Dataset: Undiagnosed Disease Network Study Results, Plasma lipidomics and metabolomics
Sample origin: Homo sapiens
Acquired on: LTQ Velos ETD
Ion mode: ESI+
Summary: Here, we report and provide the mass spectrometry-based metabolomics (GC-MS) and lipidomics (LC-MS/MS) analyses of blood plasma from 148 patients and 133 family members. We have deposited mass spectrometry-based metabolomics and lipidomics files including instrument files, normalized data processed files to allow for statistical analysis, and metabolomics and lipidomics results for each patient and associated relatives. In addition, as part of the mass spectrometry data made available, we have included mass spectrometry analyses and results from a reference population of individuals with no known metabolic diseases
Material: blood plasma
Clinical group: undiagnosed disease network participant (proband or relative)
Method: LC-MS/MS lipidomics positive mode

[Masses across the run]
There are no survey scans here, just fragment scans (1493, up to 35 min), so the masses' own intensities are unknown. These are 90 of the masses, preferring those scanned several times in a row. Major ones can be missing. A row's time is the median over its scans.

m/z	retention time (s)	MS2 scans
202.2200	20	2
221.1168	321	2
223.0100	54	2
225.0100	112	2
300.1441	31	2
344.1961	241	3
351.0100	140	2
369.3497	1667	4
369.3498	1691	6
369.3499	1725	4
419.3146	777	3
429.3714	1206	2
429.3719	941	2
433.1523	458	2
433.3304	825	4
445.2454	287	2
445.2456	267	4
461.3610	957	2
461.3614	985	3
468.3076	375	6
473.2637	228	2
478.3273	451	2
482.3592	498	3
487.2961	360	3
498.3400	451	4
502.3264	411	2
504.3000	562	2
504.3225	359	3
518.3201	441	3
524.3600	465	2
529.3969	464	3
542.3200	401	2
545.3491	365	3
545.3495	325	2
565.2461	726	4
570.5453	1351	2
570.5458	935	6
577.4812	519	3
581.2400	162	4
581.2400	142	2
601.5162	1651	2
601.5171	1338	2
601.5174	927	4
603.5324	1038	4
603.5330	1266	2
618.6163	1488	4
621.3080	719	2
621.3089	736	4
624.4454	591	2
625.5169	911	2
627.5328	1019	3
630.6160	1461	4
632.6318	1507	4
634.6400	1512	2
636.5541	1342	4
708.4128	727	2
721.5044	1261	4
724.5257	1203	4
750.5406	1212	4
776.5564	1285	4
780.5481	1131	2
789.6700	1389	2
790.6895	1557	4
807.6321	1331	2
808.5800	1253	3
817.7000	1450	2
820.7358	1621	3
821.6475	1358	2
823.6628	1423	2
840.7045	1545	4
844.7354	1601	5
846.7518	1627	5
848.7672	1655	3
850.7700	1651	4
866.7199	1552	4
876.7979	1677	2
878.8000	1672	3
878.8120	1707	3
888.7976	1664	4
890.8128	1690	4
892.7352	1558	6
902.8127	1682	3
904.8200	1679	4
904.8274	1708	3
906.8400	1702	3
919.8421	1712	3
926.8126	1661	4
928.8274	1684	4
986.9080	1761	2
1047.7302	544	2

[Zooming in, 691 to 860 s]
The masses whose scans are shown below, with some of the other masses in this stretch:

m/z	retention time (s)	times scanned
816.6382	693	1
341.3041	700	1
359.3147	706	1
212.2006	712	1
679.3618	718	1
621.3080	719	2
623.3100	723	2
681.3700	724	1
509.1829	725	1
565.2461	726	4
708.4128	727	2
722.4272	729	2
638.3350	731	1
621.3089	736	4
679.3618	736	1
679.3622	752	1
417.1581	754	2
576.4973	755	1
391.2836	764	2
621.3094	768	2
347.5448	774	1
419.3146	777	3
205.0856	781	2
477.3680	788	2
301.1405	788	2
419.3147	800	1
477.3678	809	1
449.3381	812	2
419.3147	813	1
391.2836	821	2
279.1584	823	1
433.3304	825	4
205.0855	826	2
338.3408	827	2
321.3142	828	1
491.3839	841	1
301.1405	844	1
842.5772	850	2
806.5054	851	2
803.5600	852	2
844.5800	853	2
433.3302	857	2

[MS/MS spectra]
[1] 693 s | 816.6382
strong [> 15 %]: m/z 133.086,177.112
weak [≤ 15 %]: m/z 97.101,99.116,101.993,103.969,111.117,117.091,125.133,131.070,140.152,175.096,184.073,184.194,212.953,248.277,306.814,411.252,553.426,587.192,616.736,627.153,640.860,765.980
Ion C42H90NO13+, likely [M+NH4]+ of C42H86O13; structure open. Confidence 0.91. Class: Organooxygen compounds.
Possible structures for C42H86O13 [M+NH4]+ (probability):
  CCCCCCCCCCCCCCCCCCOCCOCCOCCOCCOCCOCCOCCOCCOCCOCCOCCOCCO, p=0.49
  other, p=0.51
Peaks:
  97.101 = C7H13+
  111.117 = C8H15+
  117.091 = C6H13O2+
  131.070 = C6H11O3+
  133.086 = C6H13O3+
  177.112 = C8H17O4+

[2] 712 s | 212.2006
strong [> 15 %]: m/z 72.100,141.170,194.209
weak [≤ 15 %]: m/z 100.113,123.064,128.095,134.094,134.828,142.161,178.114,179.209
Ion C13H26NO+, likely [M+H]+ of C13H25NO; structure open. Some main peaks are unassigned, so the spectrum may be mixed.

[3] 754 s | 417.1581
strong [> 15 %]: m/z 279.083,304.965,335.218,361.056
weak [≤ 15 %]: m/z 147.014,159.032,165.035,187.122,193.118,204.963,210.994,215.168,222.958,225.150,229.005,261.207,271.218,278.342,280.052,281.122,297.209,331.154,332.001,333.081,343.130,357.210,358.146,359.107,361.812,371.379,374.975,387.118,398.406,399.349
Best ion formula, uncertain: C19H31O6P2+. A better scan would help confirm this. Some main peaks are unassigned, so the spectrum may be mixed.

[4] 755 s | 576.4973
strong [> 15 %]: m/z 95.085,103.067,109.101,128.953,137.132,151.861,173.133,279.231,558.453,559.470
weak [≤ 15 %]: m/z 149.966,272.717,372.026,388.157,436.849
Best ion formula, uncertain: C36H66NO4+. Confidence 0.85.
Peaks:
  95.085 = C7H11+
  109.101 = C8H13+
  137.132 = C10H17+
  173.133 = C13H17+
  279.231 = C18H31O2+
  559.470 = C36H63O4+ (NH3 lost)

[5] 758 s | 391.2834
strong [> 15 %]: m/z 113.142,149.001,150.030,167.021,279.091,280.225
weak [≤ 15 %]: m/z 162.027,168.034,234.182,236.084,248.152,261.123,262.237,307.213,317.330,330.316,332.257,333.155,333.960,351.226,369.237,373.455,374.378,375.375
Best ion formula, uncertain: C24H39O4+. A better scan would help confirm this. Some main peaks are unassigned, so the spectrum may be mixed.

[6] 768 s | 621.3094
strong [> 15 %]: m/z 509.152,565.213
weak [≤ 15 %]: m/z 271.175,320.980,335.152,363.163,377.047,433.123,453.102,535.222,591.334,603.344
Best ion formula, uncertain: C33H51O7P2+. A better scan would help confirm this. Some main peaks are unassigned, so the spectrum may be mixed.

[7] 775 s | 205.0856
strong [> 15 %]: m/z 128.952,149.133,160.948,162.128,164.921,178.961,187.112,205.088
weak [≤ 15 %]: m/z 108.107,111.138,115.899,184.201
Likely inorganic or metal-containing ion. A better scan would help confirm this. Confidence 0.78.

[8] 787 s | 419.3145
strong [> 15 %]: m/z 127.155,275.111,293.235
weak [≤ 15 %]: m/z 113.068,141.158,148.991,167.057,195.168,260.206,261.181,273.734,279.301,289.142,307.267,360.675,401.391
The ion is C26H43O4+. A better scan would help confirm this. Some main peaks are unassigned, so the spectrum may be mixed.

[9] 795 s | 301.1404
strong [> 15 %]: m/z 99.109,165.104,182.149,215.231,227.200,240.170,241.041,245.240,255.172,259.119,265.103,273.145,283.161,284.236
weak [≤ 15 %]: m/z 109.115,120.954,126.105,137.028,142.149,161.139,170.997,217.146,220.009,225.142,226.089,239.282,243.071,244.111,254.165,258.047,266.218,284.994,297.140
The ion is C16H22NaO4+. This ion alone may not settle the call. Some main peaks are unassigned, so the spectrum may be mixed.

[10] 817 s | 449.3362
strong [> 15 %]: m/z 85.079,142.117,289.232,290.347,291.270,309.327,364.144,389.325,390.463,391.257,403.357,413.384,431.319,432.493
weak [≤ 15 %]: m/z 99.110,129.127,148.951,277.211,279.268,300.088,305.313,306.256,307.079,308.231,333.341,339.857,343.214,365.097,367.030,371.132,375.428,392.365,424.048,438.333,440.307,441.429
Best ion formula, uncertain: C26H45N2O4+. Some main peaks are unassigned, so the spectrum may be mixed.

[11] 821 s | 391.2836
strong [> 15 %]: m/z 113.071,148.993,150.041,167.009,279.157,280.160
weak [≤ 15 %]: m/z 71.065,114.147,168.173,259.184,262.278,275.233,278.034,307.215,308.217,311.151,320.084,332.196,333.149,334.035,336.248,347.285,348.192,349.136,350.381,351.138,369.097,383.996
Best ion formula, uncertain: C24H39O4+. A better scan would help confirm this. Some main peaks are unassigned, so the spectrum may be mixed.

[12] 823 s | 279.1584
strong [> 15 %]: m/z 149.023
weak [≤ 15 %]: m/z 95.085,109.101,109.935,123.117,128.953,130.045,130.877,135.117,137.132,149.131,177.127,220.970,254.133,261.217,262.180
Ion C16H23O4+, likely [M+H]+ of C16H22O4; structure open. Confidence 0.97. Class: Benzene and substituted derivatives.
Peaks:
  149.023 = C8H5O3+

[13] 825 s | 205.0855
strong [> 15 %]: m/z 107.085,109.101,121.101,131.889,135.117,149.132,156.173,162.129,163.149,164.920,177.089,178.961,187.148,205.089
The ion is C12H13O3+. A better scan would help confirm this.

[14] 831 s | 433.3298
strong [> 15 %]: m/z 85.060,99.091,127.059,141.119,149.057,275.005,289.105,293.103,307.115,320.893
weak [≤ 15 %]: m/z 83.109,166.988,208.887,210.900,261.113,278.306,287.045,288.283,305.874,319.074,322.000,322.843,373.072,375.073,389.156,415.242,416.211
Best ion formula, uncertain: C27H45O4+. A better scan would help confirm this. Some main peaks are unassigned, so the spectrum may be mixed.

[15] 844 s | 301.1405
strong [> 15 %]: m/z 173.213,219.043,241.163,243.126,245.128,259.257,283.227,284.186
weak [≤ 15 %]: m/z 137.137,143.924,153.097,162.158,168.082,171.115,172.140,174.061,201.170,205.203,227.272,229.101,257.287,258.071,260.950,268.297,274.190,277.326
The ion is C16H22NaO4+. This ion alone may not settle the call. Some main peaks are unassigned, so the spectrum may be mixed.

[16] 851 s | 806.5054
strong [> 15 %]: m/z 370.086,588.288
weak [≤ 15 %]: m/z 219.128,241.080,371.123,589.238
Best ion formula, uncertain: C48H69N3NaO6+. A better scan would help confirm this.

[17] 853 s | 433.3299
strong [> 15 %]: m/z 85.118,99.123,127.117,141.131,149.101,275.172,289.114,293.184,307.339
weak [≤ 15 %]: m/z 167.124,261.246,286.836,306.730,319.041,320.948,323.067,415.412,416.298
Best ion formula, uncertain: C27H45O4+. A better scan would help confirm this. Some main peaks are unassigned, so the spectrum may be mixed.

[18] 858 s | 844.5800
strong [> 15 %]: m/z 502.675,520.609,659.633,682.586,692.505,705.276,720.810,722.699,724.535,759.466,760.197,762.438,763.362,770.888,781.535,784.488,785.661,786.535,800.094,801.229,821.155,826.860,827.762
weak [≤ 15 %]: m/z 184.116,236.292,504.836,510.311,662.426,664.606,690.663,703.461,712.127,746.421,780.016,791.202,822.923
Best ion formula, uncertain: C49H83NO8P+. A better scan would help confirm this. Some main peaks are unassigned, so the spectrum may be mixed.

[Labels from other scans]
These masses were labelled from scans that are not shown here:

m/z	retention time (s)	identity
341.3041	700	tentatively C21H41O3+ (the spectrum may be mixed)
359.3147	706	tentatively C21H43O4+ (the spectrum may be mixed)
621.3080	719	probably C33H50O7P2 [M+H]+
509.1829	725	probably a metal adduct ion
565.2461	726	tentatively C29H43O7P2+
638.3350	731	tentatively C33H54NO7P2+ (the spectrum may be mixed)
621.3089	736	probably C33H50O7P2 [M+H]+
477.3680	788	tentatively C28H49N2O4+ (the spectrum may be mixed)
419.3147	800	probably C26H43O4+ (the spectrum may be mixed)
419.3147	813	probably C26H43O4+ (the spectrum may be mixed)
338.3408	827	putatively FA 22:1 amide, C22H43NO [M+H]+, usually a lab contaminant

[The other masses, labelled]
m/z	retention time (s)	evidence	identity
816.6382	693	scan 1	probably C42H86O13 [M+NH4]+
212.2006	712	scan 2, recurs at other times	probably C13H25NO [M+H]+ (the spectrum may be mixed) (perhaps background, or a peak's tail)
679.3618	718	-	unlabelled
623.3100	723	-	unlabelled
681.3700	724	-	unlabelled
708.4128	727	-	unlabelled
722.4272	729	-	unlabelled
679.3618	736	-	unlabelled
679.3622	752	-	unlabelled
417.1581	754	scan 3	tentatively C19H31O6P2+ (the spectrum may be mixed)
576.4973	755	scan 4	tentatively C36H66NO4+
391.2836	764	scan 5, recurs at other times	tentatively C24H39O4+ (the spectrum may be mixed) (perhaps background, or a peak's tail)
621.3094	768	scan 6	tentatively C33H51O7P2+ (the spectrum may be mixed)
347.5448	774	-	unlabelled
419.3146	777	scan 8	probably C26H43O4+ (the spectrum may be mixed)
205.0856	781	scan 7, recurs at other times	probably an inorganic or metal-containing ion (perhaps background, or a peak's tail)
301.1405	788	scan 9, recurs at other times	probably C16H22NaO4+ (the spectrum may be mixed) (perhaps background, or a peak's tail)
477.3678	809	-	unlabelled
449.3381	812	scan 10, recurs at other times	tentatively C26H45N2O4+ (the spectrum may be mixed) (perhaps background, or a peak's tail)
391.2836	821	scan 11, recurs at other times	tentatively C24H39O4+ (the spectrum may be mixed) (perhaps background, or a peak's tail)
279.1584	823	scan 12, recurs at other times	probably C16H22O4 [M+H]+ (perhaps background, or a peak's tail)
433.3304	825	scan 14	tentatively C27H45O4+ (the spectrum may be mixed)
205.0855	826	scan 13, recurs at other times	probably C12H13O3+ (perhaps background, or a peak's tail)
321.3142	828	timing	probably [M+H-NH3]+ of the molecule that gives 338.3408 (putatively FA 22:1 amide), usually a lab contaminant
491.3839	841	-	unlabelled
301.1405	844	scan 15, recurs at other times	probably C16H22NaO4+ (the spectrum may be mixed) (perhaps background, or a peak's tail)
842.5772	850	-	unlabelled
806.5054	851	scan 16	tentatively C48H69N3NaO6+
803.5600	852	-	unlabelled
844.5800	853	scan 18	tentatively C49H83NO8P+ (the spectrum may be mixed)
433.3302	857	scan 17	tentatively C27H45O4+ (the spectrum may be mixed)

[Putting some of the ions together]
- At 827 s, 2 masses probably come from one molecule, putatively FA 22:1 amide (C22H43NO), usually a lab contaminant: 338.3408 [M+H]+ and 321.3142 [M+H-NH3]+.